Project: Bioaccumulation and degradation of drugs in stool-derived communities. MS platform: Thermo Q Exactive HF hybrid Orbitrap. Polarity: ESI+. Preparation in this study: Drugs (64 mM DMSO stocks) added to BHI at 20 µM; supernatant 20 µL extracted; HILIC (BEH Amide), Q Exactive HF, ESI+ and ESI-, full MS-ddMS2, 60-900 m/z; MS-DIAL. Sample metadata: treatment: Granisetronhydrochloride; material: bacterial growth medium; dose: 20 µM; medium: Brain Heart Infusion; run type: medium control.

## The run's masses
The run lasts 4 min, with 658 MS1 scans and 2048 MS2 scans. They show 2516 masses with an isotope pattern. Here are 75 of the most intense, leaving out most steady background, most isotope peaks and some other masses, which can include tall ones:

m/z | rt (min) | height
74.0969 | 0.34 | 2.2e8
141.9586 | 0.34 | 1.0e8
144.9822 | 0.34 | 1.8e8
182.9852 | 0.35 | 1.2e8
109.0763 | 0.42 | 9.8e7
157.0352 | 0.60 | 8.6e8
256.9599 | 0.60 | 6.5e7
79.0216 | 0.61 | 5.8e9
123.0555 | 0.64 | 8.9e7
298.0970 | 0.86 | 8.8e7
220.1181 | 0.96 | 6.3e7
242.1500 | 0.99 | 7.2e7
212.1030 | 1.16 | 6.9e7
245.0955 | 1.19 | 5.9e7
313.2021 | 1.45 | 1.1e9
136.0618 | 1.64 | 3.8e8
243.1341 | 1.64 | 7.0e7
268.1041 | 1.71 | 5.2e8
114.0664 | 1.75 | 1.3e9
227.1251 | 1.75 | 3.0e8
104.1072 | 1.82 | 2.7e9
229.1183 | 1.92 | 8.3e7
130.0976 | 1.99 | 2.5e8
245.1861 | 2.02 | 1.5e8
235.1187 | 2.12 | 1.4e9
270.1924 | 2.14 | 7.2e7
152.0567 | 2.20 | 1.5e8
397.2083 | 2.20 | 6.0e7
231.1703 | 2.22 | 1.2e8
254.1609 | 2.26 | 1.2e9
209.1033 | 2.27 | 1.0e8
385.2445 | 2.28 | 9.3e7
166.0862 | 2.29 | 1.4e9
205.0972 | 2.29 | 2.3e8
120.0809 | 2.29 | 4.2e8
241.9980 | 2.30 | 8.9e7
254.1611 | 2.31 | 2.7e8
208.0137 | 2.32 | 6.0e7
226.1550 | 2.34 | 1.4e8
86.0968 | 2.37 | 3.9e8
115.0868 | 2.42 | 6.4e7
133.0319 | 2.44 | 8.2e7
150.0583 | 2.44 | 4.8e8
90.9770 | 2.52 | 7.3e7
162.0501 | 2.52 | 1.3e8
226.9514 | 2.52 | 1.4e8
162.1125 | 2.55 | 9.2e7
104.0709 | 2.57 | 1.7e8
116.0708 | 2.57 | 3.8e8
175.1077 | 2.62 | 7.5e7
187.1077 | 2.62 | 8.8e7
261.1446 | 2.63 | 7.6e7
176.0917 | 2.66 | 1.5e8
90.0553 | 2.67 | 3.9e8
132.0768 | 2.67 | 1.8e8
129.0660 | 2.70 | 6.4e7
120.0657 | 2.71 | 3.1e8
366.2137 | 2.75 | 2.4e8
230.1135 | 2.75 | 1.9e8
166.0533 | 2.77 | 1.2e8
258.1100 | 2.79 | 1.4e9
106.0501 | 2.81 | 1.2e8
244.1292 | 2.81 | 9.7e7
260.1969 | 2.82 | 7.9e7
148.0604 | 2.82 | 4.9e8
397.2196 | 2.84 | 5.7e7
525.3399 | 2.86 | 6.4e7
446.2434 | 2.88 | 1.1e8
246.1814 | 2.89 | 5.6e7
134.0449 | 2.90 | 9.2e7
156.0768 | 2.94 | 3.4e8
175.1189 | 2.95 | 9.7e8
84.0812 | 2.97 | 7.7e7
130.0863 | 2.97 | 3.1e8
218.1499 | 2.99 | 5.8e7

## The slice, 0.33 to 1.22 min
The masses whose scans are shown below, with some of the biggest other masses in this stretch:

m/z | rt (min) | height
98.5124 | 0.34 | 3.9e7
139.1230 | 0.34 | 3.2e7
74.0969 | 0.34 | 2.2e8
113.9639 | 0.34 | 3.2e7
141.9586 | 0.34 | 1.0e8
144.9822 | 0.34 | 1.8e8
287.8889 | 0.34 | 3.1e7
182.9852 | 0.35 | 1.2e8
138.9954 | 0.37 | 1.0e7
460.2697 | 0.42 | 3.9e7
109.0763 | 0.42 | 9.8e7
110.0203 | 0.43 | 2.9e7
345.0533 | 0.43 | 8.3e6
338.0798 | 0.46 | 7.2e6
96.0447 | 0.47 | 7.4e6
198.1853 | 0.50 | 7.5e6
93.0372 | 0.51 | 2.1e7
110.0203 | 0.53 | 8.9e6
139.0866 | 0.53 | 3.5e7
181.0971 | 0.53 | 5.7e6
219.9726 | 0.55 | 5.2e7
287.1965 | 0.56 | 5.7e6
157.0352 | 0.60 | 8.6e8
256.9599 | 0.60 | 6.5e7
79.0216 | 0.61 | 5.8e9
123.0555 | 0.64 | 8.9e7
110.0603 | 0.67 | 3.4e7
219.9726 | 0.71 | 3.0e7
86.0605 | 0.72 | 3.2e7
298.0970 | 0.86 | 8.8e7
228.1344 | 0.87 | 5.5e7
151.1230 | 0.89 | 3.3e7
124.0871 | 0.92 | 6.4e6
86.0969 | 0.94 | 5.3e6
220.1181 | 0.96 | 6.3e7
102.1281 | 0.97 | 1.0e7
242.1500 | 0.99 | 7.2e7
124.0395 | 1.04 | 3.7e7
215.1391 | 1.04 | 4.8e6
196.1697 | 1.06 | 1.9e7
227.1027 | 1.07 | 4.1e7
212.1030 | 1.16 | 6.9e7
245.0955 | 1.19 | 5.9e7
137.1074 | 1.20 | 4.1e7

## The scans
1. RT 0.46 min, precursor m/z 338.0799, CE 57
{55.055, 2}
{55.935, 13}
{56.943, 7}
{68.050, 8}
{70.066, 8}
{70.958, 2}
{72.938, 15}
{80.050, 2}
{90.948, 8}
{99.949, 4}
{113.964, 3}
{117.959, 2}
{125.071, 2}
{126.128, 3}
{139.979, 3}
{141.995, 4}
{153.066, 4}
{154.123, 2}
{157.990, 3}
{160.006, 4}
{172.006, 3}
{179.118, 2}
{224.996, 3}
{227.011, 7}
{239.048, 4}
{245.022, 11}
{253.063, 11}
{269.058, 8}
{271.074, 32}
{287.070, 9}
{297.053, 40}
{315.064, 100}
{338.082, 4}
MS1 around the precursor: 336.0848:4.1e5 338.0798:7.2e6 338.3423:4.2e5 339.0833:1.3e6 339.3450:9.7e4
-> Reads as iron adduct ion (FeC13H20N3O4+). (p = 0.77)

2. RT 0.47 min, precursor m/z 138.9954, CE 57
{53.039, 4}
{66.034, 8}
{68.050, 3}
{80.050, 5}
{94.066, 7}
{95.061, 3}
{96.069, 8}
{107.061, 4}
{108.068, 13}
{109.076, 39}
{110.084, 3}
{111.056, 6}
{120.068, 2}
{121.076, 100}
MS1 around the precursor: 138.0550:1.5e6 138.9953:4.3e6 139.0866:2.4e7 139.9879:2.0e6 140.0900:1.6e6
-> Not annotated. The spectrum may be mixed.

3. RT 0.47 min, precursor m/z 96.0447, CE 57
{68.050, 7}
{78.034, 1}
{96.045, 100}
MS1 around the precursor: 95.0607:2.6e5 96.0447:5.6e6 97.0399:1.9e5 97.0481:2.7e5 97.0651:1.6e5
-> [M+H]+ of C5H5NO; best candidate, uncertain: 3-hydroxypyridine, Oc1cccnc1. (p = 0.52).
Peak formulas, by exact mass: m/z 68.050 C4H6N+ loss of CO; m/z 78.034 C5H4N+ loss of H2O; m/z 96.045 C5H6NO+ (precursor)
Ranked candidates for C5H5NO [M+H]+: 3-hydroxypyridine, Oc1cccnc1 (52%); 4-Pyridinol, O=c1cc[nH]cc1 (10%); something else (38%)

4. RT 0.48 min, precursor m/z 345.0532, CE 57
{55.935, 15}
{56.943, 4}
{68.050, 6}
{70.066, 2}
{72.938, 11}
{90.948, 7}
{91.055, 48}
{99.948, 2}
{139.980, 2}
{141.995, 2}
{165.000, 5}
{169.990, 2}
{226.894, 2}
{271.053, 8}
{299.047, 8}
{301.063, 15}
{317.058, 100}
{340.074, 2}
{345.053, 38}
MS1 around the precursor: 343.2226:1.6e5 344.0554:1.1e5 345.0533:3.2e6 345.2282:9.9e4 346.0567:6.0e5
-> Mass differences fit CO to 317.058, CO2 to 301.063. Low-mass fragments fit 91.055 C7H7+, 68.050 C4H6N+.

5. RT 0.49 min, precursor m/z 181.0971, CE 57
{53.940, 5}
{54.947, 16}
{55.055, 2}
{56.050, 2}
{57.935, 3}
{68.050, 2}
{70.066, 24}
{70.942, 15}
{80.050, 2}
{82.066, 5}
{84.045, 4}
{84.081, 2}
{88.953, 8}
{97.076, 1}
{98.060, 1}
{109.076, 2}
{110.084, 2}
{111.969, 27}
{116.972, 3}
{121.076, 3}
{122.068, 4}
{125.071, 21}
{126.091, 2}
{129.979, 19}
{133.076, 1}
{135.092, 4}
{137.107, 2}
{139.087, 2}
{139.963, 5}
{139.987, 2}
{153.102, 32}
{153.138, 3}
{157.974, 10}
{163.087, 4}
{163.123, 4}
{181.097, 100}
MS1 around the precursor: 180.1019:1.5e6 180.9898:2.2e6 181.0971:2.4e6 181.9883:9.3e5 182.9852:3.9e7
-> Ion formula probably C9H13N2O2+. The spectrum may be mixed.

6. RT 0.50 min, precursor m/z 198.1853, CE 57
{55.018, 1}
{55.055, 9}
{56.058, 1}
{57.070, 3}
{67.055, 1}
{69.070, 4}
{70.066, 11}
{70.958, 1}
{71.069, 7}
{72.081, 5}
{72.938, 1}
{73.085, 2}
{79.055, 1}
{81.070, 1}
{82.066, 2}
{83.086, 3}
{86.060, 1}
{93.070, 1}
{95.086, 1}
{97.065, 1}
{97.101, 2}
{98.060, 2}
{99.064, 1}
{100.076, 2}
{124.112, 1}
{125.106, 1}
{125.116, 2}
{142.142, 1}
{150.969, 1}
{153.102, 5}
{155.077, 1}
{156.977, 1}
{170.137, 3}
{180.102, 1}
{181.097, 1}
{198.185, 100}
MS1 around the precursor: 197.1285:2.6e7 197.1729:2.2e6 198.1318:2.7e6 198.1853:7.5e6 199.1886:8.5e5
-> [M+H]+ of C12H23NO; best candidate, uncertain: Azacyclotridecan-2-one, O=C1CCCCCCCCCCCN1. (p = 0.60).
Peak formulas, by exact mass: m/z 55.018 C3H3O+; m/z 55.055 C4H7+; m/z 57.070 C4H9+; m/z 67.055 C5H7+; m/z 69.070 C5H9+; m/z 70.066 C4H8N+; m/z 72.081 C4H10N+; m/z 79.055 C6H7+; m/z 81.070 C6H9+; m/z 82.066 C5H8N+; m/z 83.086 C6H11+; m/z 86.060 C4H8NO+; m/z 93.070 C7H9+; m/z 95.086 C7H11+; m/z 97.065 C6H9O+; m/z 97.101 C7H13+; m/z 98.060 C5H8NO+; m/z 100.076 C5H10NO+ loss of C7H14; m/z 124.112 C8H14N+ loss of C4H10O; m/z 198.185 C12H24NO+ (precursor)
Ranked candidates: Azacyclotridecan-2-one, O=C1CCCCCCCCCCCN1 as [M+H]+ (60%); 5-aminododecanoic acid, CCCCCCCC(N)CCCC(=O)O as [M+H-H2O]+ (3%); something else (37%)

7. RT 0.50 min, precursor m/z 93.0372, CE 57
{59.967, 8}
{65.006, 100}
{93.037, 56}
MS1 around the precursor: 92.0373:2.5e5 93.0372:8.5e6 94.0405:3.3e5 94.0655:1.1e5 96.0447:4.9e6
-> [M+H]+ of C3H8OS; best candidate, uncertain: 1-methylsulfinylethane, CCS(C)=O. (p = 0.51).
Peak formulas, by exact mass: m/z 65.006 CH5OS+ loss of C2H4; m/z 93.037 C3H9OS+ (precursor)
Ranked candidates for C3H8OS [M+H]+: 1-methylsulfinylethane, CCS(C)=O (51%); something else (49%)

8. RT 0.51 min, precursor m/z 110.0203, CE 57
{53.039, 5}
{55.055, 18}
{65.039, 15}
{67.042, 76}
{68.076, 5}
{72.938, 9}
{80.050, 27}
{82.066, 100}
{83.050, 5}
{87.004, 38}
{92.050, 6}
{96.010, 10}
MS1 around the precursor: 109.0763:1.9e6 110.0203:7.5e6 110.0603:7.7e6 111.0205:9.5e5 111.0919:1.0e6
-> Reads as inorganic or metal-containing ion. A better scan would help confirm this. (p = 0.90) The spectrum may be mixed.

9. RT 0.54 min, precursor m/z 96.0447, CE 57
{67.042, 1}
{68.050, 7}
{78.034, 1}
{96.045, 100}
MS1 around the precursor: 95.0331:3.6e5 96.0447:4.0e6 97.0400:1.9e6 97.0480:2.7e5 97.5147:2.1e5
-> The ion is C5H6NO+. May be an in-source fragment. (p = 1.00).
Peak formulas, by exact mass: m/z 68.050 C4H6N+ loss of CO; m/z 78.034 C5H4N+ loss of H2O; m/z 96.045 C5H6NO+ (precursor)

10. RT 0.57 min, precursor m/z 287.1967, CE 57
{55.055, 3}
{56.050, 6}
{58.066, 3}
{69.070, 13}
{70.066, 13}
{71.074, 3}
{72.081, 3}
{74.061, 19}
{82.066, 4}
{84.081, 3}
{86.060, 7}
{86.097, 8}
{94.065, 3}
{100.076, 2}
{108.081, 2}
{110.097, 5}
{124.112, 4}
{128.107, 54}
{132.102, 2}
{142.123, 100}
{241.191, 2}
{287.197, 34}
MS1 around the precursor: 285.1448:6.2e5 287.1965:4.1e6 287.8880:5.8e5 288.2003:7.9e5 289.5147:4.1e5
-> C14H27N2O4+; most likely C14H26N2O4 as [M+H]+. No structure assigned. (p = 0.82). Likely class: Carboxylic acids and derivatives.
Peak formulas, by exact mass: m/z 56.050 C3H6N+; m/z 69.070 C5H9+; m/z 70.066 C4H8N+; m/z 74.061 C3H8NO+; m/z 86.060 C4H8NO+; m/z 86.097 C5H12N+; m/z 110.097 C7H12N+; m/z 128.107 C7H14NO+; m/z 142.123 C8H16NO+; m/z 287.197 C14H27N2O4+ (precursor)

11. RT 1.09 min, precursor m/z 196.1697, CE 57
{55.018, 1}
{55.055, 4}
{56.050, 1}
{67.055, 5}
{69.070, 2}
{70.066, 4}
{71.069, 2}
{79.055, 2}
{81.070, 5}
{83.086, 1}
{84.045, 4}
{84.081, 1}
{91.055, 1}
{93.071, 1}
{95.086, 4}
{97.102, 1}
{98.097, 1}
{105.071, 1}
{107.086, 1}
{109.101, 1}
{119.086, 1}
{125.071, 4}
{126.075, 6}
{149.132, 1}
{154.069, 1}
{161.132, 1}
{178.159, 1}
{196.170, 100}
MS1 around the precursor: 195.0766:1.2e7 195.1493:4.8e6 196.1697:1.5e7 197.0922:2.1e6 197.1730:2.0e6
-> The ion is C12H22NO+. (p = 1.00).
Peak formulas, by exact mass: m/z 55.018 C3H3O+; m/z 55.055 C4H7+; m/z 56.050 C3H6N+; m/z 67.055 C5H7+; m/z 69.070 C5H9+; m/z 70.066 C4H8N+; m/z 79.055 C6H7+; m/z 81.070 C6H9+; m/z 83.086 C6H11+; m/z 84.045 C4H6NO+; m/z 84.081 C5H10N+; m/z 91.055 C7H7+; m/z 93.071 C7H9+; m/z 95.086 C7H11+; m/z 97.102 C7H13+ loss of C5H9NO; m/z 98.097 C6H12N+ loss of C6H10O; m/z 105.071 C8H9+; m/z 107.086 C8H11+ loss of C4H11NO; m/z 109.101 C8H13+ loss of C4H9NO; m/z 119.086 C9H11+; m/z 149.132 C11H17+ loss of CH5NO; m/z 161.132 C12H17+ loss of H2O + NH3; m/z 178.159 C12H20N+ loss of H2O; m/z 196.170 C12H22NO+ (precursor)

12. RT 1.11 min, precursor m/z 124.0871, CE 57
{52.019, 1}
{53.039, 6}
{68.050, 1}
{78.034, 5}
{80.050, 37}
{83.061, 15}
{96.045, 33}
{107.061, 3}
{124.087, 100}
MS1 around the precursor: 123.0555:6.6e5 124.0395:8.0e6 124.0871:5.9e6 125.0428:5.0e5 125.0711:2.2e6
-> The ion is C6H10N3+. A better scan would help confirm this. (p = 0.98) The spectrum may be mixed.
Peak formulas, by exact mass: m/z 53.039 C4H5+ loss of C2H5N3; m/z 78.034 C5H4N+ loss of CH6N2; m/z 80.050 C5H6N+ loss of CH4N2; m/z 83.061 C4H7N2+ loss of C2H3N; m/z 107.061 C6H7N2+ loss of NH3; m/z 124.087 C6H10N3+ (precursor)

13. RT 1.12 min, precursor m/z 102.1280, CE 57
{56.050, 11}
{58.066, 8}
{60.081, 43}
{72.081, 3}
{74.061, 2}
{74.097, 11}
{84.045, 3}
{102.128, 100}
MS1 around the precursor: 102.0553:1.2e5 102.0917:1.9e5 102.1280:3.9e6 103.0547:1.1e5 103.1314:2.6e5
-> The ion is C6H16N+. A better scan would help confirm this. (p = 0.91).
Peak formulas, by exact mass: m/z 58.066 C3H8N+ loss of C3H8; m/z 60.081 C3H10N+ loss of C3H6; m/z 72.081 C4H10N+ loss of C2H6; m/z 74.097 C4H12N+ loss of C2H4; m/z 102.128 C6H16N+ (precursor)

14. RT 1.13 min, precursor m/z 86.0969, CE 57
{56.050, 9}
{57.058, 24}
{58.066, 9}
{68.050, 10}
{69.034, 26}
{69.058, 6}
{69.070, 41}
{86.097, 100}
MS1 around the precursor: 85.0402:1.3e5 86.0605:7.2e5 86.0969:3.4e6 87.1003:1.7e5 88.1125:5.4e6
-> Mass differences fit NH3 to 69.070, C2H4 to 58.066. Low-mass fragments fit 69.070 C5H9+, 58.066 C3H8N+.

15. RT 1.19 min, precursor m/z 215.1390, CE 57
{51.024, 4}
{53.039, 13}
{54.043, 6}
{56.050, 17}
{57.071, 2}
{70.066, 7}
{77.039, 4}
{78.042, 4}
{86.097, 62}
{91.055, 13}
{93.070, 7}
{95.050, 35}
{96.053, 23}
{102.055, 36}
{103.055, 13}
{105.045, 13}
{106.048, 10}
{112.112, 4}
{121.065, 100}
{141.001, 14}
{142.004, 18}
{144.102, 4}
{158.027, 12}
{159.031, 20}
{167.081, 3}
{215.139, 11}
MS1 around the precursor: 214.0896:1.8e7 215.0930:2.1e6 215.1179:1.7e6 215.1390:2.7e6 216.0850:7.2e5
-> Ion formula probably C10H19N2O3+. A better scan would help confirm this. (p = 0.71) The spectrum may be mixed.
Peak formulas, by exact mass: m/z 51.024 C4H3+; m/z 53.039 C4H5+; m/z 56.050 C3H6N+; m/z 70.066 C4H8N+; m/z 77.039 C6H5+; m/z 86.097 C5H12N+; m/z 91.055 C7H7+; m/z 93.070 C7H9+; m/z 95.050 C6H7O+; m/z 102.055 C4H8NO2+; m/z 103.055 C8H7+; m/z 105.045 C6H5N2+; m/z 121.065 C8H9O+; m/z 144.102 C7H14NO2+ loss of C3H5NO; m/z 215.139 C10H19N2O3+ (precursor)

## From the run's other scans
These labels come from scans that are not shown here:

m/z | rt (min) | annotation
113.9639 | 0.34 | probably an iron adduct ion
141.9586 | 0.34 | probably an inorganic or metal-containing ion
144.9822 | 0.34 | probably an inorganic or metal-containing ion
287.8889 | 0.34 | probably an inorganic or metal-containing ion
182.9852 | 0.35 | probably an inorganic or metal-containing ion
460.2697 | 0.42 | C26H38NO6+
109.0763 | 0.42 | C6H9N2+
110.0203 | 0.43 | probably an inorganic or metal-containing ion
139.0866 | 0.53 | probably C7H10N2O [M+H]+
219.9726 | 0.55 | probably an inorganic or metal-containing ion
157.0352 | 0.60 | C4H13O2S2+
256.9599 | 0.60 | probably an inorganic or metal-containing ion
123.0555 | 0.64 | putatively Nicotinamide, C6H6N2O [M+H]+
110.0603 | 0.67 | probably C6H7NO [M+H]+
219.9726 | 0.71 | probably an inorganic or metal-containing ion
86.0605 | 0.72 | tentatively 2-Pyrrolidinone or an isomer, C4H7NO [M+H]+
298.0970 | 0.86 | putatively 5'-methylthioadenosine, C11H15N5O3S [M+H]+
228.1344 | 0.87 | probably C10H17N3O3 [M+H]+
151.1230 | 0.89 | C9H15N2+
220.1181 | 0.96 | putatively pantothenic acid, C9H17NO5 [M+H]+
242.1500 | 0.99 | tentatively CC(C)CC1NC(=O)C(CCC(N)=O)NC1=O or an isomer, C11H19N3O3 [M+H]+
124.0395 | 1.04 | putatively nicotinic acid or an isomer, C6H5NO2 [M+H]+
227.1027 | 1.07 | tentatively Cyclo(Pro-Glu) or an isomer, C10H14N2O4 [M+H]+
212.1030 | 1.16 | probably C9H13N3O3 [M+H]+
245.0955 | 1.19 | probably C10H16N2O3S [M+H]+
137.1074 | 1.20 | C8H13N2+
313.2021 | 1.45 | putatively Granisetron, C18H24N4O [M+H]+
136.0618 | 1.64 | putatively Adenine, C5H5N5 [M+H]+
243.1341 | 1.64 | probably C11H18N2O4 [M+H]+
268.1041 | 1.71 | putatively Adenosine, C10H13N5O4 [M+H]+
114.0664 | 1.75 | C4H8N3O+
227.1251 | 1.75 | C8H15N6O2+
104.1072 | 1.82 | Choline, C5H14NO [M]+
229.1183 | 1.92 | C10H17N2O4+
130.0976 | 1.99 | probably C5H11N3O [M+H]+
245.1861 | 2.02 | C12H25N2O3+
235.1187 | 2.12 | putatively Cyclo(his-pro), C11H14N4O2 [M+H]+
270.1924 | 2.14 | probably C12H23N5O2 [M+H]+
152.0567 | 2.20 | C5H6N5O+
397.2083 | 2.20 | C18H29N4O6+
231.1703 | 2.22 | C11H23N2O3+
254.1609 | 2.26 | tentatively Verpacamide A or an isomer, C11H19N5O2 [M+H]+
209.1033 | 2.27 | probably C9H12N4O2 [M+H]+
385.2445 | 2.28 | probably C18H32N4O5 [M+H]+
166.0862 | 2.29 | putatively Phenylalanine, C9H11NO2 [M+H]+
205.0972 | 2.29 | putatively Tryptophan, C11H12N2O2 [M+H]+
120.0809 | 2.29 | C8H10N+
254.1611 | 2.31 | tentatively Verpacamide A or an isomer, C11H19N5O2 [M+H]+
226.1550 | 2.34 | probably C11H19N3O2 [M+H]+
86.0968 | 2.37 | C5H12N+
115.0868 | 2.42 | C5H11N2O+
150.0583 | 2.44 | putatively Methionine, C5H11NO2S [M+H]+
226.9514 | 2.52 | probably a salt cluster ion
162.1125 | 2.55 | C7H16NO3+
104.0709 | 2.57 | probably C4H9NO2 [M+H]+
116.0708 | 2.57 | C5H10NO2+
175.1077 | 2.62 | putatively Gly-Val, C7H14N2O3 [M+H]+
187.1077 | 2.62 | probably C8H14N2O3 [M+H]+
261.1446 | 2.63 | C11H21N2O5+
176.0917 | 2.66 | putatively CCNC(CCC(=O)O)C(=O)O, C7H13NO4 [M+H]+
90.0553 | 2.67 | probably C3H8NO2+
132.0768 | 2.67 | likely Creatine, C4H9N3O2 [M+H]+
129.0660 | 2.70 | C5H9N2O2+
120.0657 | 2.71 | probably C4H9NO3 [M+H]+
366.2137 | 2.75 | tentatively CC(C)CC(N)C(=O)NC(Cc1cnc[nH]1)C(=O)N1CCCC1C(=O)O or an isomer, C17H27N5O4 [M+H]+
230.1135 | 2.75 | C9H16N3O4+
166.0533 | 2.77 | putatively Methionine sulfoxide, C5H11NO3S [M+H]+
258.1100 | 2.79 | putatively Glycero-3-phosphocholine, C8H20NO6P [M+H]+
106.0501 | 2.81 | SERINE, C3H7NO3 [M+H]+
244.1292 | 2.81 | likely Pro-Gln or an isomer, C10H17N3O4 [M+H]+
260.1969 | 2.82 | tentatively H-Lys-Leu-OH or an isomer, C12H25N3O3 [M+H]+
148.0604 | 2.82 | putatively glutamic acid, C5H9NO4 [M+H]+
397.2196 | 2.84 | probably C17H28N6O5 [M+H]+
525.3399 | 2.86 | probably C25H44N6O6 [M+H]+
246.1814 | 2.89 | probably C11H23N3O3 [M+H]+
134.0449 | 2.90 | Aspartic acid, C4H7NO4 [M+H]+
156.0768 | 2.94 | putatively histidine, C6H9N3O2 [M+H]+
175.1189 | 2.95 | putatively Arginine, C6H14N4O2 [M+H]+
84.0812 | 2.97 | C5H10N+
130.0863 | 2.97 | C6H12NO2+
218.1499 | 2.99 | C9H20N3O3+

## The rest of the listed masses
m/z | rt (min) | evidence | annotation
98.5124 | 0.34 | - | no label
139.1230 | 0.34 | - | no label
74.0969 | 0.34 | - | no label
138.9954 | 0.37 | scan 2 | no label
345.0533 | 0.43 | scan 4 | no label
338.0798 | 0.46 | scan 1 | probably an iron adduct ion
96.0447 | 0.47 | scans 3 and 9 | tentatively 3-hydroxypyridine, C5H5NO [M+H]+
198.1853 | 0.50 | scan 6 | tentatively Azacyclotridecan-2-one, C12H23NO [M+H]+, usually a lab contaminant
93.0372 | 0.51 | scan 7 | tentatively 1-methylsulfinylethane, C3H8OS [M+H]+
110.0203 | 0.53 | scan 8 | probably an inorganic or metal-containing ion
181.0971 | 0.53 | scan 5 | tentatively C9H13N2O2+ (the spectrum may be mixed)
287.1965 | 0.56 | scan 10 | probably C14H26N2O4 [M+H]+
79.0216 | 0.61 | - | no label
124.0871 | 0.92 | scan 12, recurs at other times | probably C6H10N3+ (the spectrum may be mixed) (perhaps background, or a peak's tail)
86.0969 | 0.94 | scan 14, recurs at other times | no label (perhaps background, or a peak's tail)
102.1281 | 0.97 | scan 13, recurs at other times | probably C6H16N+ (perhaps background, or a peak's tail)
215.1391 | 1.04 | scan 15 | tentatively C10H19N2O3+ (the spectrum may be mixed)
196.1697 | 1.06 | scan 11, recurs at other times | C12H22NO+ (perhaps background, or a peak's tail)
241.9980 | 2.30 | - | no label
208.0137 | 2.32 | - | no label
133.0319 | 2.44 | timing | probably [M+H-NH3]+ of the molecule that gives 150.0583 (putatively Methionine)
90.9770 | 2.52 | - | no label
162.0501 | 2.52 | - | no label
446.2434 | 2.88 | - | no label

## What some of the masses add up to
- At 2.44 min, 2 masses probably come from one molecule, putatively Methionine (C5H11NO2S): 150.0583 [M+H]+ and 133.0319 [M+H-NH3]+.